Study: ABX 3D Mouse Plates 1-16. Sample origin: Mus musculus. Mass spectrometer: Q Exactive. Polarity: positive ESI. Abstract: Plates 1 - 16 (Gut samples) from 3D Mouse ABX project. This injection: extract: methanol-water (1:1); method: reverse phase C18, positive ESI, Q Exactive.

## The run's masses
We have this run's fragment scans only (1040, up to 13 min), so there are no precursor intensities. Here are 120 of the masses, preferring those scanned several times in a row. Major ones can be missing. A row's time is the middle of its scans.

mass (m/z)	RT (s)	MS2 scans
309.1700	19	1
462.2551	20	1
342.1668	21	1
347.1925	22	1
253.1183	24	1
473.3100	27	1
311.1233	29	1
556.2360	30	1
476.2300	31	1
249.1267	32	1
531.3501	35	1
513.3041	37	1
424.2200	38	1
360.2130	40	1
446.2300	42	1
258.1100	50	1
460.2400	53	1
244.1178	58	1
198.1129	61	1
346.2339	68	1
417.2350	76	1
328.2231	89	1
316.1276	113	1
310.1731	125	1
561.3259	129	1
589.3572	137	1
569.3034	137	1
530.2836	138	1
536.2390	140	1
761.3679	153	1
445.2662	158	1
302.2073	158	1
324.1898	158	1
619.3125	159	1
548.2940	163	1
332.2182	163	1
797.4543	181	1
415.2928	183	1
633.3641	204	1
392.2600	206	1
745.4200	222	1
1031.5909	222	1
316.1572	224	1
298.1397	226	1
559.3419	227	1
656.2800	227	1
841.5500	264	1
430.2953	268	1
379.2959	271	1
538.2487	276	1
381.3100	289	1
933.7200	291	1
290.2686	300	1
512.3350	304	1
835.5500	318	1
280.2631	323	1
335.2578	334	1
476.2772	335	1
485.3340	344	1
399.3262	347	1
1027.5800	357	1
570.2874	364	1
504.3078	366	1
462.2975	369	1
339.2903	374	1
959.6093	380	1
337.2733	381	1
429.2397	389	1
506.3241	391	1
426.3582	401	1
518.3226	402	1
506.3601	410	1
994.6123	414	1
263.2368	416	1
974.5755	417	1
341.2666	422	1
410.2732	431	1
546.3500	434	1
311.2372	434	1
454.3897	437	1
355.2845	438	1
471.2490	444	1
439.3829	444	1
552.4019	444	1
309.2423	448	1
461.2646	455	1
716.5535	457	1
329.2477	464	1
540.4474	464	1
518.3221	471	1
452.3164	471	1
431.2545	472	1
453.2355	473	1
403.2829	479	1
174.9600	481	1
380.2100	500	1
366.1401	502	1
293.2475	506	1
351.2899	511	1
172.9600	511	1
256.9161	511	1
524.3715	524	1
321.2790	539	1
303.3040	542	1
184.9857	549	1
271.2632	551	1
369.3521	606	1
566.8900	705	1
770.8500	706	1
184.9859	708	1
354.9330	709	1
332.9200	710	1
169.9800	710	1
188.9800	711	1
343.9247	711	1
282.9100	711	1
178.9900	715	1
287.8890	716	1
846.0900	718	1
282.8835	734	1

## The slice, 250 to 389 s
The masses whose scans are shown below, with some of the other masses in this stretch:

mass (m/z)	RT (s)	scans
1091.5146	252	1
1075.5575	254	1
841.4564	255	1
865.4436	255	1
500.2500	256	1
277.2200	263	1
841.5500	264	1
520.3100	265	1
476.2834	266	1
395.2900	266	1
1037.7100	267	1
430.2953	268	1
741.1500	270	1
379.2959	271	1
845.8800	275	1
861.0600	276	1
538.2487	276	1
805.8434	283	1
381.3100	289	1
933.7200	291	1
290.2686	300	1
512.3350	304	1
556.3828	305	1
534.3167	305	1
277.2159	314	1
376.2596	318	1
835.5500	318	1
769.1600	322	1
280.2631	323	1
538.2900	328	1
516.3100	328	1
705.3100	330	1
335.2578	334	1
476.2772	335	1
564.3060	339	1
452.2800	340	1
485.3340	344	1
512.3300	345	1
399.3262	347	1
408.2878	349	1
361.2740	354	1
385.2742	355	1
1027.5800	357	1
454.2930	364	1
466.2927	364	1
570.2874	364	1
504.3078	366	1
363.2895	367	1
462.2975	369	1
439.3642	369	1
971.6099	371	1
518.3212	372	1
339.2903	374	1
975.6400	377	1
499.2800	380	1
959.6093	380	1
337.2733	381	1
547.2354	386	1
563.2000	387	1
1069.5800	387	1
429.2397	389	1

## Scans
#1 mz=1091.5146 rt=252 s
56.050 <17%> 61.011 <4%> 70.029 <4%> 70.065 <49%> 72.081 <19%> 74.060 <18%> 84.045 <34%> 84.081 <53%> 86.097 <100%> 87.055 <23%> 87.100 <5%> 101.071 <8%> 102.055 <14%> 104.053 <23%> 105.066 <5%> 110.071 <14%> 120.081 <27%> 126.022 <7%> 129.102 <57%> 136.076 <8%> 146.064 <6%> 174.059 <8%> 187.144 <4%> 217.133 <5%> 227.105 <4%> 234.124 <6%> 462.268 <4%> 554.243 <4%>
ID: Fragments with one fitting formula: 136.076 C8H10NO+, 129.102 C6H13N2O+, 120.081 C8H10N+, 110.071 C5H8N3+, 105.066 C3H9N2O2+, 102.055 C4H8NO2+, 101.071 C4H9N2O+, 87.055 C3H7N2O+, 86.097 C5H12N+, 84.081 C5H10N+, 84.045 C4H6NO+, 74.060 C3H8NO+, 72.081 C4H10N+, 70.065 C4H8N+, 56.050 C3H6N+. Possible markers: 120.081 (phenylalanine immonium), 86.097 (leucine or isoleucine immonium), 84.081 (lysine or pipecolate immonium). No confident formula. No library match.

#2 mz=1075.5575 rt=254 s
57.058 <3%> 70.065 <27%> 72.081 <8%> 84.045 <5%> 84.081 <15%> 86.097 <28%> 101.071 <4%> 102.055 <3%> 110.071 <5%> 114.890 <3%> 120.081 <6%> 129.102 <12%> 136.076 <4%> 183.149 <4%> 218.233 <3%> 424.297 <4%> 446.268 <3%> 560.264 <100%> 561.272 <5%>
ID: Fragments with one fitting formula: 120.081 C8H10N+, 110.071 C5H8N3+, 86.097 C5H12N+, 84.081 C5H10N+, 84.045 C4H6NO+, 72.081 C4H10N+, 70.065 C4H8N+. Possible markers: 86.097 (leucine or isoleucine immonium), 84.081 (lysine or pipecolate immonium), 70.065 (proline immonium). No confident formula. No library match.

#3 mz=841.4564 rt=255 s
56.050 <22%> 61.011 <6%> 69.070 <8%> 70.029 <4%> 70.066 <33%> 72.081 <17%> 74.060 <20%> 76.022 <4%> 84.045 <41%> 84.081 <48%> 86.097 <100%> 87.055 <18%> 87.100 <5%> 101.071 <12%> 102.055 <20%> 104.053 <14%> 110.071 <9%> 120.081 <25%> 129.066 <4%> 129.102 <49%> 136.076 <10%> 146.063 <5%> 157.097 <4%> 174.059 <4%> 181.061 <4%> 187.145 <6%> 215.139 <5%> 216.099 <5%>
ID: Fragments with one fitting formula: 136.076 C8H10NO+, 129.102 C6H13N2O+, 120.081 C8H10N+, 110.071 C5H8N3+, 102.055 C4H8NO2+, 101.071 C4H9N2O+, 87.055 C3H7N2O+, 86.097 C5H12N+, 84.081 C5H10N+, 84.045 C4H6NO+, 74.060 C3H8NO+, 72.081 C4H10N+, 70.066 C4H8N+, 69.070 C5H9+, 56.050 C3H6N+. Possible markers: 120.081 (phenylalanine immonium), 86.097 (leucine or isoleucine immonium), 84.081 (lysine or pipecolate immonium). No confident formula. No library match.

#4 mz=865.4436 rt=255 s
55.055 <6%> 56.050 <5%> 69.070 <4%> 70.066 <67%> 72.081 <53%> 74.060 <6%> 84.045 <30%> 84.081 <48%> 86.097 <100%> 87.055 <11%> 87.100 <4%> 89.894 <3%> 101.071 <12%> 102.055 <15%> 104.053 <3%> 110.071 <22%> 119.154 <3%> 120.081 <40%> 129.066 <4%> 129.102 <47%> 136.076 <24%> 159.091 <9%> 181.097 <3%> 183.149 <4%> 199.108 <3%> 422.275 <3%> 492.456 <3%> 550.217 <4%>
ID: Fragments with one fitting formula: 159.091 C10H11N2+, 136.076 C8H10NO+, 129.102 C6H13N2O+, 120.081 C8H10N+, 110.071 C5H8N3+, 102.055 C4H8NO2+, 101.071 C4H9N2O+, 87.055 C3H7N2O+, 86.097 C5H12N+, 84.081 C5H10N+, 84.045 C4H6NO+, 74.060 C3H8NO+, 72.081 C4H10N+, 70.066 C4H8N+, 55.055 C4H7+. Possible markers: 136.076 (tyrosine immonium), 120.081 (phenylalanine immonium), 110.071 (histidine immonium). No confident formula. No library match.

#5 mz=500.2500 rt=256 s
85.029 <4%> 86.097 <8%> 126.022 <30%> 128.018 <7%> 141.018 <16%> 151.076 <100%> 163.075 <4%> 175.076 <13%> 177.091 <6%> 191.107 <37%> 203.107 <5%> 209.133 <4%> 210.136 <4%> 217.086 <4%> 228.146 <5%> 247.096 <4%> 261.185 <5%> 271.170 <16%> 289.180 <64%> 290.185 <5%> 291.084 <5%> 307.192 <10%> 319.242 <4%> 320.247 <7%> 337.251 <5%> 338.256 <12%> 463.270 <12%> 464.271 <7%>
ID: Likely formula C24H34O10 ([M+NH4]+, ion C24H38NO10+). Confidence 0.71.
Annotated peaks:
- 85.029: C4H5O2+
- 141.018: C6H5O4+
- 151.076: C9H11O2+
- 163.075: C10H11O2+
- 175.076: C11H11O2+
- 177.091: C11H13O2+
- 191.107: C12H15O2+
- 203.107: C13H15O2+
- 209.133: C16H17+
- 247.096: C14H15O4+
- 261.185: C17H25O2+
- 271.170: C18H23O2+
- 289.180: C18H25O3+
- 307.192: C18H27O4+

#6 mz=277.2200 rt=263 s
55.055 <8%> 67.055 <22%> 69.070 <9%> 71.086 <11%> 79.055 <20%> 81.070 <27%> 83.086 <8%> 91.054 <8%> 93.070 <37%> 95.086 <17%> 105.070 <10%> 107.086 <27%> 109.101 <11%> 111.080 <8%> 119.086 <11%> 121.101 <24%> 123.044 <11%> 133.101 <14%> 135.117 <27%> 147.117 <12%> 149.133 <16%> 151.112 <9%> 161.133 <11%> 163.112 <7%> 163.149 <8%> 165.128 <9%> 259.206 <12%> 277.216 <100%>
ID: Fragments with one fitting formula: 71.086 C5H11+, 69.070 C5H9+, 67.055 C5H7+, 55.055 C4H7+. Formula candidates: C15H33O2S+ 0.17. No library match.

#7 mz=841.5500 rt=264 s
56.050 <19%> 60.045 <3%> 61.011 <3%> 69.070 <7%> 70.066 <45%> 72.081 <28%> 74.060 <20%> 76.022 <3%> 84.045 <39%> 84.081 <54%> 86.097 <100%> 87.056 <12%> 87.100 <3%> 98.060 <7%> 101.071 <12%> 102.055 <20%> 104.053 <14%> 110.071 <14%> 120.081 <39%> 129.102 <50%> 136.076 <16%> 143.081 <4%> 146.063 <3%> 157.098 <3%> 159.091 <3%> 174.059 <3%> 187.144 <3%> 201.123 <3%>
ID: Fragments with one fitting formula: 136.076 C8H10NO+, 129.102 C6H13N2O+, 120.081 C8H10N+, 110.071 C5H8N3+, 102.055 C4H8NO2+, 101.071 C4H9N2O+, 98.060 C5H8NO+, 87.056 C3H7N2O+, 86.097 C5H12N+, 84.081 C5H10N+, 84.045 C4H6NO+, 74.060 C3H8NO+, 72.081 C4H10N+, 70.066 C4H8N+, 69.070 C5H9+, 56.050 C3H6N+. Possible markers: 136.076 (tyrosine immonium), 120.081 (phenylalanine immonium), 86.097 (leucine or isoleucine immonium). No confident formula. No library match.

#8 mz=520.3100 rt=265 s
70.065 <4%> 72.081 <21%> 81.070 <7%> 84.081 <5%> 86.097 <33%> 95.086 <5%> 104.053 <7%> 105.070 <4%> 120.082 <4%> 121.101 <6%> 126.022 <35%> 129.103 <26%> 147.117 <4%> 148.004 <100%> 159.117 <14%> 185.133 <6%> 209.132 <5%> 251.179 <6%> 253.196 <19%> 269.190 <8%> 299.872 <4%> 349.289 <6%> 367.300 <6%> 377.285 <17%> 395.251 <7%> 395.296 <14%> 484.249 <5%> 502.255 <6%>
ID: Fragments with one fitting formula: 159.117 C12H15+, 129.103 C6H13N2O+, 121.101 C9H13+, 86.097 C5H12N+, 84.081 C5H10N+, 81.070 C6H9+, 72.081 C4H10N+. Possible markers: 86.097 (leucine or isoleucine immonium). No confident formula. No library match.

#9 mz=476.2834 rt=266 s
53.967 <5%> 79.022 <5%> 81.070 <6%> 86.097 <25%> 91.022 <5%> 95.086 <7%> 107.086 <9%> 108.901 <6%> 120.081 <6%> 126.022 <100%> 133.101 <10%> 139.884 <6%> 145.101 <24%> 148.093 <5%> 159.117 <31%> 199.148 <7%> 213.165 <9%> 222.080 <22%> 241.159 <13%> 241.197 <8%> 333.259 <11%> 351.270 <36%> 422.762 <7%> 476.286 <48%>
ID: Likely formula C27H45NO6S ([M+H-2H2O]+, ion C27H42NO4S+). Confidence 0.84. Likely class: Steroids and steroid derivatives. A better scan would help confirm this.
Possible structures for C27H45NO6S [M+H-2H2O]+ (probability):
- CC(C1CC1C(=O)NCCS(=O)(=O)O)C1CCC2C3C(O)CC4CC(O)CCC4(C)C3CCC12C: 15%
- CC(CC(C)C1CCC2C3C(=O)CC4CC(O)CCC4(C)C3CCC12C)C(=O)NCCS(=O)(=O)O: 5%
- CC(CCCC(=O)NCCS(=O)(=O)O)C1CCC2C3C=CC4CC(O)CCC4(C)C3CC(O)C12C (in silico): 3%
- not listed: 77%
Annotated peaks:
- 79.022: C2H7OS+
- 81.070: C6H9+
- 86.097: C5H12N+
- 91.022: C3H7OS+
- 95.086: C7H11+
- 107.086: C8H11+
- 120.081: C8H10N+
- 126.022: C2H8NO3S+
- 133.101: C10H13+
- 145.101: C11H13+
- 159.117: C12H15+
- 199.148: C15H19+
- 213.165: C16H21+
- 222.080: C8H16NO4S+
- 241.159: C17H21O+
- 333.259: C25H33+
- 351.270: C25H35O+
- 476.286: C27H42NO4S+ precursor

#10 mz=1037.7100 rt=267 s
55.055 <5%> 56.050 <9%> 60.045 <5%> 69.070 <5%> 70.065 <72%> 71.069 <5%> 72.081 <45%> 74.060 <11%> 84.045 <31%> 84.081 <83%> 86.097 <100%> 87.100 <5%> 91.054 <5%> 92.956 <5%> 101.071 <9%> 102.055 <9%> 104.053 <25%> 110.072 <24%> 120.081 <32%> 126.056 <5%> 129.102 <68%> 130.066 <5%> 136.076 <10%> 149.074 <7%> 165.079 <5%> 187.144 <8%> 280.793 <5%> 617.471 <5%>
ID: Tentative composition C50H93N12O11+. Confidence 0.54.
Possible structures for C50H92N12O11 [M+H]+ (probability):
- CCC(C)C(NC(=O)C(CCCCN)NC(=O)C(CC(C)C)NC(=O)C(CC(C)C)NC(=O)C(NC(=O)C1CCCN1C(=O)C(CC(N)=O)NC(=O)C(N)CCCCN)C(C)C)C(=O)NC(CC(C)C)C(=O)O: 35%
- not listed: 65%
Annotated peaks:
- 55.055: C4H7+
- 56.050: C3H6N+
- 60.045: C2H6NO+
- 69.070: C5H9+
- 70.065: C4H8N+
- 72.081: C4H10N+
- 74.060: C3H8NO+
- 84.045: C4H6NO+
- 84.081: C5H10N+
- 86.097: C5H12N+
- 91.054: C7H7+
- 101.071: C4H9N2O+
- 102.055: C4H8NO2+
- 110.072: C5H8N3+
- 120.081: C8H10N+
- 126.056: C6H8NO2+
- 129.102: C6H13N2O+
- 130.066: C9H8N+
- 136.076: C8H10NO+
- 187.144: C9H19N2O2+

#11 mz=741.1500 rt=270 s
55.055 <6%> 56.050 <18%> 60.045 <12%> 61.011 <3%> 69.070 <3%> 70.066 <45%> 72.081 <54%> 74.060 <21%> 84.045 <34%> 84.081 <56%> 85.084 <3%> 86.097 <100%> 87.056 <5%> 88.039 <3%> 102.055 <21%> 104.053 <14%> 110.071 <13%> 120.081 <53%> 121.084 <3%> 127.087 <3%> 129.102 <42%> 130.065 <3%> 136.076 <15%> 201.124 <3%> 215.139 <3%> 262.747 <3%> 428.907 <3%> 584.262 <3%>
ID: Fragments with one fitting formula: 136.076 C8H10NO+, 129.102 C6H13N2O+, 120.081 C8H10N+, 110.071 C5H8N3+, 102.055 C4H8NO2+, 86.097 C5H12N+, 84.081 C5H10N+, 84.045 C4H6NO+, 74.060 C3H8NO+, 72.081 C4H10N+, 70.066 C4H8N+, 60.045 C2H6NO+, 56.050 C3H6N+, 55.055 C4H7+. Possible markers: 136.076 (tyrosine immonium), 120.081 (phenylalanine immonium), 86.097 (leucine or isoleucine immonium). No confident formula. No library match.

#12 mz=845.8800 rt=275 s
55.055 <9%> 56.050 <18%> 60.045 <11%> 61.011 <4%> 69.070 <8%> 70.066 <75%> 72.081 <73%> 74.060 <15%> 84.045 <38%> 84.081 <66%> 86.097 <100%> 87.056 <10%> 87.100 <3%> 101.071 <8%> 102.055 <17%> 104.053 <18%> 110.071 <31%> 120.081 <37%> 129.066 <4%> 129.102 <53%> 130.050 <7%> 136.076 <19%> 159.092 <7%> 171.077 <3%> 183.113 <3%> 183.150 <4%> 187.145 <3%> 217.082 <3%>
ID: Fragments with one fitting formula: 159.092 C10H11N2+, 136.076 C8H10NO+, 130.050 C5H8NO3+, 129.102 C6H13N2O+, 120.081 C8H10N+, 110.071 C5H8N3+, 102.055 C4H8NO2+, 101.071 C4H9N2O+, 87.056 C3H7N2O+, 86.097 C5H12N+, 84.081 C5H10N+, 84.045 C4H6NO+, 74.060 C3H8NO+, 72.081 C4H10N+, 70.066 C4H8N+, 69.070 C5H9+, 60.045 C2H6NO+, 56.050 C3H6N+, 55.055 C4H7+. Possible markers: 136.076 (tyrosine immonium), 120.081 (phenylalanine immonium), 110.071 (histidine immonium). No confident formula. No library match.

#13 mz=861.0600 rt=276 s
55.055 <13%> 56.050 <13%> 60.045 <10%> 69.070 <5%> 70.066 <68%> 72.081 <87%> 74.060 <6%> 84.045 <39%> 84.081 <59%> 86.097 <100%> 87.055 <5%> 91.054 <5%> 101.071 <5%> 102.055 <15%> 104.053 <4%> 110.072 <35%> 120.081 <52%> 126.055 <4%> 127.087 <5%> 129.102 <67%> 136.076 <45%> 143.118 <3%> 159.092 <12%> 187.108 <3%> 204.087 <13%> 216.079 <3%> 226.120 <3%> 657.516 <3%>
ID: Fragments with one fitting formula: 159.092 C10H11N2+, 136.076 C8H10NO+, 129.102 C6H13N2O+, 120.081 C8H10N+, 110.072 C5H8N3+, 102.055 C4H8NO2+, 86.097 C5H12N+, 84.081 C5H10N+, 84.045 C4H6NO+, 74.060 C3H8NO+, 72.081 C4H10N+, 70.066 C4H8N+, 69.070 C5H9+, 60.045 C2H6NO+, 56.050 C3H6N+, 55.055 C4H7+. Possible markers: 136.076 (tyrosine immonium), 120.081 (phenylalanine immonium), 110.072 (histidine immonium). No confident formula. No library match.

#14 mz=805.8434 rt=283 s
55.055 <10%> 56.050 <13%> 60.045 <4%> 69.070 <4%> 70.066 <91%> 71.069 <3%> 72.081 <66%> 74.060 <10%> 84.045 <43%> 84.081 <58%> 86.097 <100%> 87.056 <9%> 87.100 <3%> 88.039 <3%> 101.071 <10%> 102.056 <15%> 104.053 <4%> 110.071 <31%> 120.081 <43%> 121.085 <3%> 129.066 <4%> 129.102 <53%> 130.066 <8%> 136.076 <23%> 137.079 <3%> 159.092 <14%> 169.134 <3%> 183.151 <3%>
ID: Fragments with one fitting formula: 159.092 C10H11N2+, 136.076 C8H10NO+, 130.066 C9H8N+, 129.102 C6H13N2O+, 120.081 C8H10N+, 110.071 C5H8N3+, 102.056 C4H8NO2+, 101.071 C4H9N2O+, 87.056 C3H7N2O+, 86.097 C5H12N+, 84.081 C5H10N+, 84.045 C4H6NO+, 74.060 C3H8NO+, 72.081 C4H10N+, 70.066 C4H8N+, 56.050 C3H6N+, 55.055 C4H7+. Possible markers: 136.076 (tyrosine immonium), 120.081 (phenylalanine immonium), 110.071 (histidine immonium). No confident formula. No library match.

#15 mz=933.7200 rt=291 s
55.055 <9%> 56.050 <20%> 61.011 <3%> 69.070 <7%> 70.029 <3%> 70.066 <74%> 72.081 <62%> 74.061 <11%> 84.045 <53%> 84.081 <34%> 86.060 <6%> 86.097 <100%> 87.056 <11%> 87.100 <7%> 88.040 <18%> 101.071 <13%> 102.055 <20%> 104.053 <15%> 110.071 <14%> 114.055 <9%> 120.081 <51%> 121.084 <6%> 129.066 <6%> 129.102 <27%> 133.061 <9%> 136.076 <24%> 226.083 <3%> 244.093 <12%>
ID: Fragments with one fitting formula: 136.076 C8H10NO+, 129.102 C6H13N2O+, 129.066 C5H9N2O2+, 120.081 C8H10N+, 114.055 C5H8NO2+, 110.071 C5H8N3+, 102.055 C4H8NO2+, 101.071 C4H9N2O+, 88.040 C3H6NO2+, 87.056 C3H7N2O+, 86.097 C5H12N+, 86.060 C4H8NO+, 84.081 C5H10N+, 84.045 C4H6NO+, 74.061 C3H8NO+, 72.081 C4H10N+, 70.066 C4H8N+, 69.070 C5H9+, 56.050 C3H6N+, 55.055 C4H7+. Possible markers: 136.076 (tyrosine immonium), 120.081 (phenylalanine immonium), 84.081 (lysine or pipecolate immonium). No confident formula. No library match.

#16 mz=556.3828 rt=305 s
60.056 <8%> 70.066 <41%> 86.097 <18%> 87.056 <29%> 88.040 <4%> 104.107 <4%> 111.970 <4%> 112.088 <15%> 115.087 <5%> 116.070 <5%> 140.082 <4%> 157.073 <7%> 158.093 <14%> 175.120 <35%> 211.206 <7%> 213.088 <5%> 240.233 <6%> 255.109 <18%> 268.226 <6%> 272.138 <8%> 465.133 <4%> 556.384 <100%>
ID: Likely formula C26H49N7O6 ([M+H]+, ion C26H50N7O6+). Confidence 0.88.
Possible structures for C26H49N7O6 [M+H]+ (probability):
- CCCCCCCCCCCCCC(=O)NCC(=O)NC(CC(N)=O)C(=O)NC(CCCNC(=N)N)C(=O)O (in silico): 11%
- not listed: 89%
Annotated peaks:
- 70.066: C4H8N+
- 86.097: C5H12N+
- 87.056: C3H7N2O+
- 88.040: C3H6NO2+
- 104.107: C5H14NO+
- 112.088: C5H10N3+
- 115.087: C5H11N2O+
- 116.070: C5H10NO2+
- 140.082: C6H10N3O+
- 157.073: C5H9N4O2+
- 158.093: C6H12N3O2+
- 175.120: C6H15N4O2+
- 211.206: C14H27O+
- 240.233: C15H30NO+
- 255.109: C10H15N4O4+
- 556.384: C26H50N7O6+ precursor

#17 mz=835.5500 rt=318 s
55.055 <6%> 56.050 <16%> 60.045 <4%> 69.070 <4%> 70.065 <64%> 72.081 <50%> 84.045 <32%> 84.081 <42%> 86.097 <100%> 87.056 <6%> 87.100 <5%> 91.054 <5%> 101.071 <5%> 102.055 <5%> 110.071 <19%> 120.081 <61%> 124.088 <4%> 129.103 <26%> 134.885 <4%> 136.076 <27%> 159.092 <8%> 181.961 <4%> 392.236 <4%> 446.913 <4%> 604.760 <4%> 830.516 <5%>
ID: Fragments with one fitting formula: 159.092 C10H11N2+, 136.076 C8H10NO+, 129.103 C6H13N2O+, 120.081 C8H10N+, 110.071 C5H8N3+, 102.055 C4H8NO2+, 101.071 C4H9N2O+, 87.056 C3H7N2O+, 86.097 C5H12N+, 84.081 C5H10N+, 84.045 C4H6NO+, 72.081 C4H10N+, 70.065 C4H8N+, 56.050 C3H6N+, 55.055 C4H7+. Possible markers: 136.076 (tyrosine immonium), 120.081 (phenylalanine immonium), 110.071 (histidine immonium). No confident formula. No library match.

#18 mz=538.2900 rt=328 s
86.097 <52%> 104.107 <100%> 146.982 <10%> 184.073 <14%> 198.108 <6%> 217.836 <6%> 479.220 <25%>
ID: Likely formula C26H46NO7P ([M+Na]+, ion C26H46NNaO7P+). Confidence 0.79. Likely class: Glycerophospholipids.
Annotated peaks:
- 86.097: C5H12N+
- 104.107: C5H14NO+
- 146.982: C2H5NaO4P+
- 479.220: C23H37NaO7P+ (C3H9N lost)

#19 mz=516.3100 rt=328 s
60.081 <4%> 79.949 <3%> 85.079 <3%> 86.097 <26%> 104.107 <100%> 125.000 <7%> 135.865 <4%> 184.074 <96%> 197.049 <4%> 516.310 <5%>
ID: Comes out with scan 18, and the two masses fit one molecule, C26H46NO7P, as [M+Na]+ there and [M+H]+ here. [M+H]+ of LPC 18:4, C26H46NO7P (rule-based lipid annotation).
Annotated peaks:
- 60.081: C3H10N+
- 86.097: C5H12N+
- 104.107: C5H14NO+
- 125.000: C2H6O4P+
- 184.074: C5H15NO4P+
- 516.310: C26H47NO7P+ precursor

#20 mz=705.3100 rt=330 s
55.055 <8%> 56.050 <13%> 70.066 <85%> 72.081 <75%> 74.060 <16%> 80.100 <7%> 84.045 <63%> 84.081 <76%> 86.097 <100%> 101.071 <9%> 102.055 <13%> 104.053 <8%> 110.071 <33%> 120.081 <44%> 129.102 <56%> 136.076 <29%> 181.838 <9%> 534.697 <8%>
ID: Fragments with one fitting formula: 136.076 C8H10NO+, 129.102 C6H13N2O+, 120.081 C8H10N+, 110.071 C5H8N3+, 102.055 C4H8NO2+, 101.071 C4H9N2O+, 86.097 C5H12N+, 84.081 C5H10N+, 84.045 C4H6NO+, 74.060 C3H8NO+, 72.081 C4H10N+, 70.066 C4H8N+, 56.050 C3H6N+, 55.055 C4H7+. Possible markers: 136.076 (tyrosine immonium), 120.081 (phenylalanine immonium), 110.071 (histidine immonium). No confident formula. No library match.

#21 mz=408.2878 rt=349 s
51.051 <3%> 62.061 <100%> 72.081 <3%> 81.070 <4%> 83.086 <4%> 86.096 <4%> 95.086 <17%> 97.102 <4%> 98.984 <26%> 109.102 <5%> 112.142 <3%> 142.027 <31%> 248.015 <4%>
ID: Fragments with one fitting formula: 95.086 C7H11+, 62.061 C2H8NO+. Formula candidates: C20H43NO5P+ 0.43. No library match.

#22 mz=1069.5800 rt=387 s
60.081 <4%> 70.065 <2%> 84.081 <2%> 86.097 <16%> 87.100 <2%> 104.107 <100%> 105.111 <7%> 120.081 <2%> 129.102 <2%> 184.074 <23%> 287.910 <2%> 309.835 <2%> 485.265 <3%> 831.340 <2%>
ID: Fragments with one fitting formula: 104.107 C5H14NO+, 86.097 C5H12N+. Possible markers: 104.107 (choline). No confident formula. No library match.

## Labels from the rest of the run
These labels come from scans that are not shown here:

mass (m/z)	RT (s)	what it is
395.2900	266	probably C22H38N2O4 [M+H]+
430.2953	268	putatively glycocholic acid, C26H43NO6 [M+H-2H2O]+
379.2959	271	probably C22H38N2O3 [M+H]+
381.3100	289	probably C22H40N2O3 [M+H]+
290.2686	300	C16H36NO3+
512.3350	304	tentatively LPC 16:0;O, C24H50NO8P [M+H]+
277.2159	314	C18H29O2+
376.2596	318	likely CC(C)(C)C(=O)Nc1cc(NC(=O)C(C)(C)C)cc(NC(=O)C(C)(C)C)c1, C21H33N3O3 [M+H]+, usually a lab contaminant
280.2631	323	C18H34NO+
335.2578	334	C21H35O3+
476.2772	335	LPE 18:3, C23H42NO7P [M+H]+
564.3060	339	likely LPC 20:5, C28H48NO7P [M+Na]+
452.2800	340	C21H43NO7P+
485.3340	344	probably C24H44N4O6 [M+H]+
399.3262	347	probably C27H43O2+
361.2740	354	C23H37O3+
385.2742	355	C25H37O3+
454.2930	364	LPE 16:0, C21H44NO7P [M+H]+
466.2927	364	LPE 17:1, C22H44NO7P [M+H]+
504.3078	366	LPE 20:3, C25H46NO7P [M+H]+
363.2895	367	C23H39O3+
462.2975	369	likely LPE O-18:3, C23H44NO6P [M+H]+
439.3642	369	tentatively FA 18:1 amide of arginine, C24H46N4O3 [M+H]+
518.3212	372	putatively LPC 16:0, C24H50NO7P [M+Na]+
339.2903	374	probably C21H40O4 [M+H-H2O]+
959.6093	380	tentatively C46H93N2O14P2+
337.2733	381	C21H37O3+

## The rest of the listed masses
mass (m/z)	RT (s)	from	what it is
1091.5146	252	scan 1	unlabelled
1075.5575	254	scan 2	unlabelled
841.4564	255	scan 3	unlabelled
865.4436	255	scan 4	unlabelled
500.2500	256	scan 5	probably C24H34O10 [M+NH4]+
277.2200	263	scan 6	unlabelled
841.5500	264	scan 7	unlabelled
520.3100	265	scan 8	unlabelled
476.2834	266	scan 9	probably C27H45NO6S [M+H-2H2O]+
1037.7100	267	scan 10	tentatively C50H93N12O11+
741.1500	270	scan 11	unlabelled
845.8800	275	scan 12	unlabelled
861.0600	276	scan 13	unlabelled
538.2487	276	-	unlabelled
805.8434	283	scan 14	unlabelled
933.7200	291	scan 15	unlabelled
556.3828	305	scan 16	probably C26H49N7O6 [M+H]+
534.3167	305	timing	probably [M+Na]+ of the molecule that gives 512.3350 (tentatively LPC 16:0;O)
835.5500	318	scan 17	unlabelled
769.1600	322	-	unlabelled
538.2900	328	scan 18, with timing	probably [M+Na]+ of the molecule that gives 516.3100 (LPC 18:4)
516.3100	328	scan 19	LPC 18:4, C26H46NO7P [M+H]+
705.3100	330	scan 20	unlabelled
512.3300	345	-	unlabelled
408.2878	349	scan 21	unlabelled
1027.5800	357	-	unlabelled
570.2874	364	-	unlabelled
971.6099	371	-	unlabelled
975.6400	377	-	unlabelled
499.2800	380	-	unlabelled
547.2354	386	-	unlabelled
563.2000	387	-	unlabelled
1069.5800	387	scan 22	unlabelled
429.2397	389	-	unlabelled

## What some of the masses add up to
- At 304 s, 2 masses probably come from one molecule, tentatively LPC 16:0;O (C24H50NO8P): 512.3350 [M+H]+ and 534.3167 [M+Na]+.
- At 328 s, 2 masses probably come from one molecule, LPC 18:4 (C26H46NO7P): 516.3100 [M+H]+ and 538.2900 [M+Na]+.